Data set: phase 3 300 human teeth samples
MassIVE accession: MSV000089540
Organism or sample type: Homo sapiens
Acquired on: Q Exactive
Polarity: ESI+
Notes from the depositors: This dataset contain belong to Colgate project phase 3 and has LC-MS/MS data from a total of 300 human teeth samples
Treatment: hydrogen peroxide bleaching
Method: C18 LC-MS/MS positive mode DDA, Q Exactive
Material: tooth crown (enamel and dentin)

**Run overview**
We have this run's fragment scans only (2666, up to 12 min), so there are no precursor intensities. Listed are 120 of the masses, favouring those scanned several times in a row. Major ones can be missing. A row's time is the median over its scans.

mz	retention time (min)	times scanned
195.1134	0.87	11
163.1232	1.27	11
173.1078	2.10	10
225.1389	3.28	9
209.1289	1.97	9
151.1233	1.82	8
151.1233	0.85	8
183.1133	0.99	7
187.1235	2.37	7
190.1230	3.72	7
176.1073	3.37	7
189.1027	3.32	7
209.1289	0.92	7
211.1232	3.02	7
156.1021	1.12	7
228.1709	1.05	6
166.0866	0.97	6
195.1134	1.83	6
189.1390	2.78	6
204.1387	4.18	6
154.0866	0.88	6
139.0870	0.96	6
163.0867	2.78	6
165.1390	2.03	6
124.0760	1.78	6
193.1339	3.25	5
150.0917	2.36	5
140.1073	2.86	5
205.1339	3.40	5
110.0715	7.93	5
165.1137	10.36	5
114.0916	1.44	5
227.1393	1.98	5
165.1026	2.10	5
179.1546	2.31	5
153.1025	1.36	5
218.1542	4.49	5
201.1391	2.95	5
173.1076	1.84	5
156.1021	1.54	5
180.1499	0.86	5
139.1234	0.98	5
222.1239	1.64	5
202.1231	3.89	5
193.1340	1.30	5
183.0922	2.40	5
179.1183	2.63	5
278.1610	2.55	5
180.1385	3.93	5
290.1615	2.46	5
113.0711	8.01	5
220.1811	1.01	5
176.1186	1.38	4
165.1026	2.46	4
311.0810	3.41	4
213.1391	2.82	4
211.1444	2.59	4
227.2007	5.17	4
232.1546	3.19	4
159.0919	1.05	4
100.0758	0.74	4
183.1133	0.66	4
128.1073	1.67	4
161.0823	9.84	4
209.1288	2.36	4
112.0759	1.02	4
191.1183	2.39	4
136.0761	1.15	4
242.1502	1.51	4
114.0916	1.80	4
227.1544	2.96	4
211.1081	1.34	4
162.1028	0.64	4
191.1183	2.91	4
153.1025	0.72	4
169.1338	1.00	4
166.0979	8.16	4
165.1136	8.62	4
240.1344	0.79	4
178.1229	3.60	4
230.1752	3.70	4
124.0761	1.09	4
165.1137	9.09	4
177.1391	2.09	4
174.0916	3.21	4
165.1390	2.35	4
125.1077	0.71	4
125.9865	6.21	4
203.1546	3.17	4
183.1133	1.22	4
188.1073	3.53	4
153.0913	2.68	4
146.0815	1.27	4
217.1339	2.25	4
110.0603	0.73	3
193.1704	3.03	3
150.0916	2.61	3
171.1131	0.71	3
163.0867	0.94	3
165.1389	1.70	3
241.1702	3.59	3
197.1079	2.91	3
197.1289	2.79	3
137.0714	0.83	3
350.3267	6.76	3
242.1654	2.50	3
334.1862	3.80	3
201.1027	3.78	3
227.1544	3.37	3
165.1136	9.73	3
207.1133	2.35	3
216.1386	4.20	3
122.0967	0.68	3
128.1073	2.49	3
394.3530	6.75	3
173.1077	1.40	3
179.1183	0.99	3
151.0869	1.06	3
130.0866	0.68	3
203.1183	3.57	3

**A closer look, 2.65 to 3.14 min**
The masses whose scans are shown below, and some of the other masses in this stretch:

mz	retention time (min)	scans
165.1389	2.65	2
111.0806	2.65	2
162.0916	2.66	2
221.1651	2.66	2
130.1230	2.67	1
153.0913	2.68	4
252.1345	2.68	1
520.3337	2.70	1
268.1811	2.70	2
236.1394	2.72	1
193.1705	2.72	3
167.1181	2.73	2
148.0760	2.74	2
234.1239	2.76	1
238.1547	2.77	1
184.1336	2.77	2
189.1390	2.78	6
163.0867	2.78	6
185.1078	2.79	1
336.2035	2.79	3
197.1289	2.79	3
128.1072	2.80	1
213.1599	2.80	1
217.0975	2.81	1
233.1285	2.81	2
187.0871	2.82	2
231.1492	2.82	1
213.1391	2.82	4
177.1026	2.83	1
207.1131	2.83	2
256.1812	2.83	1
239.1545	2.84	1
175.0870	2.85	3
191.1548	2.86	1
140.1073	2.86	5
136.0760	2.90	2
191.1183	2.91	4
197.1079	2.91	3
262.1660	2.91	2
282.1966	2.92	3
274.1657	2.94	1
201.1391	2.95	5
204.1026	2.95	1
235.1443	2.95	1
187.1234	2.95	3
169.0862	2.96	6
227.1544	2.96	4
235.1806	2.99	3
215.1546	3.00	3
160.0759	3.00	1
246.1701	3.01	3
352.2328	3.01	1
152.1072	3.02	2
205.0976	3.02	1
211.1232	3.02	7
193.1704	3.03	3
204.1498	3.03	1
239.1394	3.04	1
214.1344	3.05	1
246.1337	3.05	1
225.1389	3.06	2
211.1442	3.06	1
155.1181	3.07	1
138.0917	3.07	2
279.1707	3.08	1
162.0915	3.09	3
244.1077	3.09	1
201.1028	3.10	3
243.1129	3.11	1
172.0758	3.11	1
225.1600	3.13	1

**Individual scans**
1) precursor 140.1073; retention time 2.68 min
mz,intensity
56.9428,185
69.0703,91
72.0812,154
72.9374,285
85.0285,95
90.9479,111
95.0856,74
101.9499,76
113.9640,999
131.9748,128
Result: Ion formula probably C8H14NO+. Much of the strong signal is not assigned to this ion.

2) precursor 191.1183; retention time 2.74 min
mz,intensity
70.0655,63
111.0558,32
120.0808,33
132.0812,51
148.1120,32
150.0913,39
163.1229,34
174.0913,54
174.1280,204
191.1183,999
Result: Ion formula probably C11H15N2O+. Estimated probability 0.89.
Fragment ions: 70.0655 = C4H8N+ | 111.0558 = C5H7N2O+ | 120.0808 = C8H10N+ | 132.0812 = C9H10N+ | 148.1120 = C10H14N+ | 150.0913 = C9H12NO+ | 163.1229 = C10H15N2+ | 174.0913 = C11H12NO+ | 191.1183 = precursor

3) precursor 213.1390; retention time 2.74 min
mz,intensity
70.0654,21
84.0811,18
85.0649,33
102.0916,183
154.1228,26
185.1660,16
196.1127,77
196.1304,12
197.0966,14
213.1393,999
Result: The ion is C14H17N2+. This scan alone may not settle the call.

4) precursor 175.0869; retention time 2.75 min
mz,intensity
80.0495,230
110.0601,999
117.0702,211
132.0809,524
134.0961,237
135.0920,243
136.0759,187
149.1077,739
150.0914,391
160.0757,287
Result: Ion formula probably C10H11N2O+. Estimated probability 0.86.
Fragment ions: 80.0495 = C5H6N+ | 110.0601 = C6H8NO+ | 117.0702 = C9H9+ | 132.0809 = C9H10N+ | 136.0759 = C8H10NO+

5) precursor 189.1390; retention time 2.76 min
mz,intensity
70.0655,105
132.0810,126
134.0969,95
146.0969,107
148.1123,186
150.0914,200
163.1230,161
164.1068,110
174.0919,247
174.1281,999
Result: Ion formula probably C12H17N2+.

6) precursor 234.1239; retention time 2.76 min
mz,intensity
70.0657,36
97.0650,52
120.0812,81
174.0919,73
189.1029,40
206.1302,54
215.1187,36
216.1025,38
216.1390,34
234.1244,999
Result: Ion formula probably C12H16N3O2+. Estimated probability 0.57.
Fragment ions: 70.0657 = C4H8N+ | 97.0650 = C6H9O+ | 120.0812 = C8H10N+ | 174.0919 = C11H12NO+ | 189.1029 = C11H13N2O+ | 206.1302 = C11H16N3O+ | 234.1244 = precursor

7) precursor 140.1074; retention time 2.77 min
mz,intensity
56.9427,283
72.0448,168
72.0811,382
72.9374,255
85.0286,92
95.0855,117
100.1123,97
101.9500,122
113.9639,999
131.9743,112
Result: Ion formula probably C8H14NO+. Much of the strong signal is not assigned to this ion.

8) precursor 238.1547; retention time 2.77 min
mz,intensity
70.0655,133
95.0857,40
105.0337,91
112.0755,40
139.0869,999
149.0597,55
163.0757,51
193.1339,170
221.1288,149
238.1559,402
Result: Ion formula probably C12H20N3O2+. This scan alone may not settle the call. Estimated probability 0.76.
Fragment ions: 70.0655 = C4H8N+ | 105.0337 = C7H5O+ | 112.0755 = C6H10NO+ | 139.0869 = C7H11N2O+ | 149.0597 = C9H9O2+ | 163.0757 = C10H11O2+ | 193.1339 = C11H17N2O+ | 221.1288 = C12H17N2O2+ | 238.1559 = precursor

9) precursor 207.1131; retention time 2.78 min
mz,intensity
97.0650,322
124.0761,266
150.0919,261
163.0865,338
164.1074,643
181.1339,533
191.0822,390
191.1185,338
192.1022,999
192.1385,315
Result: Ion formula probably C11H15N2O2+. Estimated probability 0.75.
Fragment ions: 97.0650 = C6H9O+ | 124.0761 = C7H10NO+ | 150.0919 = C9H12NO+ | 163.0865 = C9H11N2O+ | 164.1074 = C10H14NO+ | 191.0822 = C10H11N2O2+

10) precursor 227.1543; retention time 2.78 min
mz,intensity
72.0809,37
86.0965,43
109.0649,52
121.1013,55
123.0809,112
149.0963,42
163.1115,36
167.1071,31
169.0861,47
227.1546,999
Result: Ion formula probably C15H19N2+. This scan alone may not settle the call.

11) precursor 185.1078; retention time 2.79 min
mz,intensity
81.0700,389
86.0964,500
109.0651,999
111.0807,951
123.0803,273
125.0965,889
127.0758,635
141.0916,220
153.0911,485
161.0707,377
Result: Fragments with one fitting formula: 81.0700 C6H9+. No confident formula. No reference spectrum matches.

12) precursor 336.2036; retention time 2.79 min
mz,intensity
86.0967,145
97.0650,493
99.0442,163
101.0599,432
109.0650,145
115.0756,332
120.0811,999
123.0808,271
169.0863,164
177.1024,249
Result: Ion formula probably C15H30NO7+. This scan alone may not settle the call. Estimated probability 0.84.
Fragment ions: 97.0650 = C6H9O+ | 99.0442 = C5H7O2+ | 101.0599 = C5H9O2+ | 109.0650 = C7H9O+ | 115.0756 = C6H11O2+ | 123.0808 = C8H11O+ | 169.0863 = C9H13O3+

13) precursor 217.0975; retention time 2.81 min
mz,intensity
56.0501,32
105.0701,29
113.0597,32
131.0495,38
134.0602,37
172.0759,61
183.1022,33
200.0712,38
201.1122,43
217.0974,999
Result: Ion C12H13N2O2+, likely [M+H]+ of C12H12N2O2; structure open. Estimated probability 0.89.
Fragment ions: 56.0501 = C3H6N+ | 105.0701 = C8H9+ | 113.0597 = C6H9O2+ | 131.0495 = C9H7O+ | 134.0602 = C8H8NO+ | 172.0759 = C11H10NO+ | 200.0712 = C12H10NO2+ | 217.0974 = precursor

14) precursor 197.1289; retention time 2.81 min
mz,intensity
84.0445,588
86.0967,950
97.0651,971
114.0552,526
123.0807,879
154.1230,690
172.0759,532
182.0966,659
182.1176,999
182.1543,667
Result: Ion formula probably C10H17N2O2+. Estimated probability 0.88.
Fragment ions: 84.0445 = C4H6NO+ | 86.0967 = C5H12N+ | 97.0651 = C6H9O+ | 114.0552 = C5H8NO2+ | 123.0807 = C8H11O+ | 154.1230 = C9H16NO+

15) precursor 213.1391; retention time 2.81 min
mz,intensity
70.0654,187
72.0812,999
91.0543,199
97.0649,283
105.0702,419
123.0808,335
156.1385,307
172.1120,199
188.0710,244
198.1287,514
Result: Ion formula probably C14H17N2+.

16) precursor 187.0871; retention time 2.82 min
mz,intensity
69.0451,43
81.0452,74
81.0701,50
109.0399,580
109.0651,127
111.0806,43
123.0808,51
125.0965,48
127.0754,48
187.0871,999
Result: Ion C11H11N2O+, likely [M+H]+ of C11H10N2O; structure open. Estimated probability 0.76.
Fragment ions: 69.0451 = C3H5N2+ | 81.0452 = C4H5N2+ | 109.0399 = C5H5N2O+ | 109.0651 = C7H9O+ | 187.0871 = precursor

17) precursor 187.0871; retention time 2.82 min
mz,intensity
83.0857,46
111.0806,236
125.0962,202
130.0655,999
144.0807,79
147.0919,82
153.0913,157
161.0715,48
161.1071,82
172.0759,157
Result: Ion C11H11N2O+, likely [M+H]+ of C11H10N2O; structure open. This scan alone may not settle the call. Estimated probability 0.71.
Fragment ions: 130.0655 = C9H8N+ | 144.0807 = C10H10N+ | 161.0715 = C9H9N2O+

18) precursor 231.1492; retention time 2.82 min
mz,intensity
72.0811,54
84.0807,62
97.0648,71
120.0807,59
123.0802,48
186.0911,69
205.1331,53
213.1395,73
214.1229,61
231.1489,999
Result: Ion formula probably C14H19N2O+. Estimated probability 0.85.
Fragment ions: 72.0811 = C4H10N+ | 84.0807 = C5H10N+ | 97.0648 = C6H9O+ | 120.0807 = C8H10N+ | 123.0802 = C8H11O+ | 186.0911 = C12H12NO+ | 205.1331 = C12H17N2O+ | 213.1395 = C14H17N2+ | 214.1229 = C14H16NO+ | 231.1489 = precursor

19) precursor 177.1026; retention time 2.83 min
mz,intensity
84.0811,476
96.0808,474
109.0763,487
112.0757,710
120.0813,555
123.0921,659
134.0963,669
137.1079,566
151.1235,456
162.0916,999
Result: Ion formula probably C10H13N2O+. Estimated probability 0.67.
Possible structures for C10H14N2O2 [M+H-H2O]+ (probability): O=C1C2CCCN2C(=O)C2CCCN12, p=14% | something else, p=86%
Fragment ions: 84.0811 = C5H10N+ | 96.0808 = C6H10N+ | 109.0763 = C6H9N2+ | 112.0757 = C6H10NO+ | 120.0813 = C8H10N+ | 123.0921 = C7H11N2+ | 134.0963 = C9H12N+

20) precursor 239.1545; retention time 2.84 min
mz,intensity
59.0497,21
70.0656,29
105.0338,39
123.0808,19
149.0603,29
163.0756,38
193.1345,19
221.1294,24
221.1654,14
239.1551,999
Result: Ion formula probably C16H19N2+. Another ion of the same compound would help confirm this.

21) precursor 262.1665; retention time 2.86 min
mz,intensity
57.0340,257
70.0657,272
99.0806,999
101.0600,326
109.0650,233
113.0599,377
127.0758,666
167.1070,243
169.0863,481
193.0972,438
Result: Fragments with one fitting formula: 127.0758 C7H11O2+, 113.0599 C6H9O2+, 101.0600 C5H9O2+, 99.0806 C6H11O+, 70.0657 C4H8N+, 57.0340 C3H5O+. Often a marker: 70.0657 (proline immonium); isomers are possible. No confident formula. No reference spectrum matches.

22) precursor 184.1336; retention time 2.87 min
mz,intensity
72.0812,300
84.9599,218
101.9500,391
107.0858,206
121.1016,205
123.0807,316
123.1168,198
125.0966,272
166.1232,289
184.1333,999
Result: The ion is C10H18NO2+. Estimated probability 0.98.
Fragment ions: 72.0812 = C4H10N+ | 107.0858 = C8H11+ | 121.1016 = C9H13+ | 123.0807 = C8H11O+ | 123.1168 = C9H15+ | 125.0966 = C8H13O+ | 166.1232 = C10H16NO+ | 184.1333 = precursor

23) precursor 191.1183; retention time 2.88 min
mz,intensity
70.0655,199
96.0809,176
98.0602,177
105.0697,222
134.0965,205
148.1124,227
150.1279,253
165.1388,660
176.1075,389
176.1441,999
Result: Ion formula probably C11H15N2O+.

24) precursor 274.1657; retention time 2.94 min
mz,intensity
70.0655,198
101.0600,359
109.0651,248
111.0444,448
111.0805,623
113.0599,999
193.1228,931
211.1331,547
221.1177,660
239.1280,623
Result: Ion C13H24NO5+, likely [M+NH4]+ of C13H20O5; structure open. Estimated probability 0.97.
Possible structures for C13H20O5 [M+NH4]+ (probability): CC1CC(C)(C2OC(=O)C(C)C(O)C2C)OC1=O, p=37% | CC(=O)C1(C)CC2(O)CC(C)(C(C)=O)OC2(C)O1, p=8% | something else, p=55%
Fragment ions: 101.0600 = C5H9O2+ | 109.0651 = C7H9O+ | 111.0444 = C6H7O2+ | 111.0805 = C7H11O+ | 113.0599 = C6H9O2+ | 193.1228 = C12H17O2+ | 211.1331 = C12H19O3+ | 221.1177 = C13H17O3+ | 239.1280 = C13H19O4+

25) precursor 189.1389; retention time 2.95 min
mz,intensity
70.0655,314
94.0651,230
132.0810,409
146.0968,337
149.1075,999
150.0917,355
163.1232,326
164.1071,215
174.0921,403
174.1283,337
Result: Ion formula probably C12H17N2+. Estimated probability 0.82.
Fragment ions: 70.0655 = C4H8N+ | 94.0651 = C6H8N+ | 132.0810 = C9H10N+ | 146.0968 = C10H12N+ | 149.1075 = C9H13N2+ | 163.1232 = C10H15N2+

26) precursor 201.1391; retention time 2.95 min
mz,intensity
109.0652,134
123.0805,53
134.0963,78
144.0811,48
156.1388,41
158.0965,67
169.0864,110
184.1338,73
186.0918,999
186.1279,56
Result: Fragments with one fitting formula: 158.0965 C11H12N+, 134.0963 C9H12N+. No confident formula. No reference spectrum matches.

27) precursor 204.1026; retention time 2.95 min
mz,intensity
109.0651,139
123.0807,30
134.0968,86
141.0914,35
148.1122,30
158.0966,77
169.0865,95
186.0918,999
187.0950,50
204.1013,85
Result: Ion C12H14NO2+, likely [M+H]+ of C12H13NO2; structure open. Estimated probability 0.76.
Possible structures for C12H13NO2 [M+H]+ (probability): 3-[(phenylamino)methylidene]pentane-2,4-dione, CC(=O)C(=CNc1ccccc1)C(C)=O, p=25% | something else, p=75%
Fragment ions: 109.0651 = C7H9O+ | 134.0968 = C9H12N+ | 158.0966 = C11H12N+ | 186.0918 = C12H12NO+ | 204.1013 = precursor

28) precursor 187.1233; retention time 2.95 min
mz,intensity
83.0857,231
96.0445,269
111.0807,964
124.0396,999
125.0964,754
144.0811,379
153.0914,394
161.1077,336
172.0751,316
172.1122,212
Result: The ion is C12H15N2+. This scan alone may not settle the call. Much of the strong signal is not assigned to this ion.

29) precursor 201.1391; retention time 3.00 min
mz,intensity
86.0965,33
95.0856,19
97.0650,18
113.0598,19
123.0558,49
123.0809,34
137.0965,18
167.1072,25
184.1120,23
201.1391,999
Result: Precursor loses NH3 to 184.1120. Fragments with one fitting formula: 95.0856 C7H11+. No confident formula. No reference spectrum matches.

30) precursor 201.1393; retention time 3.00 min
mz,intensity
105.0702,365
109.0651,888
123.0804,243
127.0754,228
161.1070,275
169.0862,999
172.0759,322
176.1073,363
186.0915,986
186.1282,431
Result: Fragments with one fitting formula: 105.0702 C8H9+. No confident formula. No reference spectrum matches.

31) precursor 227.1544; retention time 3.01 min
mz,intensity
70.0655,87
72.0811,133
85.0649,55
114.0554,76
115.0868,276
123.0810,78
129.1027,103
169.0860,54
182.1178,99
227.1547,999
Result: Ion formula probably C15H19N2+. This scan alone may not settle the call.

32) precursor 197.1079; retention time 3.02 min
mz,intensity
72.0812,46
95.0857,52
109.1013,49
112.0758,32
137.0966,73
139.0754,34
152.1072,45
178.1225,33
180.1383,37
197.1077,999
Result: Ion formula probably C13H13N2+. Another ion of the same compound would help confirm this.

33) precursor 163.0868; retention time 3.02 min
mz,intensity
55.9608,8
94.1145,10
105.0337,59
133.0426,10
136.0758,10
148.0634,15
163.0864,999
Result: Ion C9H11N2O+, likely [M+H]+ of C9H10N2O; structure open. Estimated probability 0.90.
Possible structures for C9H10N2O [M+H]+ (probability): 1,3-dimethylbenzimidazol-2-one, Cn1c(=O)n(C)c2ccccc21, p=8% | 2-hydrazinylidene-1-phenylpropan-1-one, CC(=NN)C(=O)c1ccccc1, p=5% | something else, p=87%
Fragment ions: 105.0337 = C7H5O+ | 136.0758 = C8H10NO+ | 148.0634 = C8H8N2O+• | 163.0864 = precursor

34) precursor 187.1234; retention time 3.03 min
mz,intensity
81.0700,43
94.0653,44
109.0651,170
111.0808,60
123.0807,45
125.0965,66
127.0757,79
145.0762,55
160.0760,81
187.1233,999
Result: Ion formula probably C12H15N2+. Another ion of the same compound would help confirm this.

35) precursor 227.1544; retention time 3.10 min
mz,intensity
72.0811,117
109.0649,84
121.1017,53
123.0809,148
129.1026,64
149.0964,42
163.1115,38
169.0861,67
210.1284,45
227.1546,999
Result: Ion C15H19N2+, likely [M+H]+ of C15H18N2; structure open.

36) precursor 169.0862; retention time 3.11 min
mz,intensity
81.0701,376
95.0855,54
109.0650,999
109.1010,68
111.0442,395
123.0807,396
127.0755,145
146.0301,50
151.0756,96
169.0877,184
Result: The ion is C9H13O3+. Estimated probability 1.00.
Fragment ions: 81.0701 = C6H9+ | 95.0855 = C7H11+ | 109.0650 = C7H9O+ | 111.0442 = C6H7O2+ | 123.0807 = C8H11O+ | 127.0755 = C7H11O2+ | 151.0756 = C9H11O2+ | 169.0877 = precursor

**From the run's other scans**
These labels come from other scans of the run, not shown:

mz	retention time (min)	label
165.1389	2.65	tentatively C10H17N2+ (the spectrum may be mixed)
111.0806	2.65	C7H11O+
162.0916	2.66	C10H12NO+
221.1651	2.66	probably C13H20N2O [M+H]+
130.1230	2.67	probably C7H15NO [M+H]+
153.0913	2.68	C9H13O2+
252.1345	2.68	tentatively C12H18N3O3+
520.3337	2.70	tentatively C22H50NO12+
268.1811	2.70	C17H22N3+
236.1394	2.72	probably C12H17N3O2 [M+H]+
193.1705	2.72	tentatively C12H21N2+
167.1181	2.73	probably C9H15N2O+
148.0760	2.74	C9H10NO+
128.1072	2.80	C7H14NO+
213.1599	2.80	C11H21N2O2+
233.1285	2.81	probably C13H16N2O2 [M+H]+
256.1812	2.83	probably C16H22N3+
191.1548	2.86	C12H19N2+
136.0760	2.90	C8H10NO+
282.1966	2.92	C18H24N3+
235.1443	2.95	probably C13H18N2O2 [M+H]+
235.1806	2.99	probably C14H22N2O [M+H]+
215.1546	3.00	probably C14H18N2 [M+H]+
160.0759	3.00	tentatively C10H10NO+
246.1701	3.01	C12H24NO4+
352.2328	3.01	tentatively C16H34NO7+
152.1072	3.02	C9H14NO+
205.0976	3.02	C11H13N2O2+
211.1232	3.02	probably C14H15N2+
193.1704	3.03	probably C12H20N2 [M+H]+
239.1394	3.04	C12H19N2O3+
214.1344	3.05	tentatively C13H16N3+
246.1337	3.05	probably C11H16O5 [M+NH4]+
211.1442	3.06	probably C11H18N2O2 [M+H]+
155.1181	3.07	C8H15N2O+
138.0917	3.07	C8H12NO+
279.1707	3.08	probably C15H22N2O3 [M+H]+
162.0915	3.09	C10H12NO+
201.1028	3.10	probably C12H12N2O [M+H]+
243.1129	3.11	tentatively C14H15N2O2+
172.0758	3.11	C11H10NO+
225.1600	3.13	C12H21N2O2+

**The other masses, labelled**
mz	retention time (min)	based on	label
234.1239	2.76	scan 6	tentatively C12H16N3O2+
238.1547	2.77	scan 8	tentatively C12H20N3O2+
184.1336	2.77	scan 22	C10H18NO2+
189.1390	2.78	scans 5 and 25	tentatively C12H17N2+
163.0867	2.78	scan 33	probably C9H10N2O [M+H]+
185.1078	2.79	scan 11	unknown
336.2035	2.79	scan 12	tentatively C15H30NO7+
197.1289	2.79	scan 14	tentatively C10H17N2O2+
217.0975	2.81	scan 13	probably C12H12N2O2 [M+H]+
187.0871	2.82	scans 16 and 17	probably C11H10N2O [M+H]+
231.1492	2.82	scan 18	tentatively C14H19N2O+
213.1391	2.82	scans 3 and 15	probably C14H17N2+
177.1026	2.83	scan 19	tentatively C10H13N2O+
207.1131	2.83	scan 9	tentatively C11H15N2O2+
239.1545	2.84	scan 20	tentatively C16H19N2+
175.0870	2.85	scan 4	tentatively C10H11N2O+
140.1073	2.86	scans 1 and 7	tentatively C8H14NO+ (the spectrum may be mixed)
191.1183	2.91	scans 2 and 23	tentatively C11H15N2O+
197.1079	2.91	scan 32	tentatively C13H13N2+
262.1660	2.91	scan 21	unknown
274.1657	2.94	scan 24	probably C13H20O5 [M+NH4]+
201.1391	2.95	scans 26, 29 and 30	unknown
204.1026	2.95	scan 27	probably C12H13NO2 [M+H]+
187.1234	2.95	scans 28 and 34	probably C12H15N2+ (the spectrum may be mixed)
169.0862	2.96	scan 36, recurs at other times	C9H13O3+ (perhaps background, or a peak's tail)
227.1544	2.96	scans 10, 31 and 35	probably C15H18N2 [M+H]+
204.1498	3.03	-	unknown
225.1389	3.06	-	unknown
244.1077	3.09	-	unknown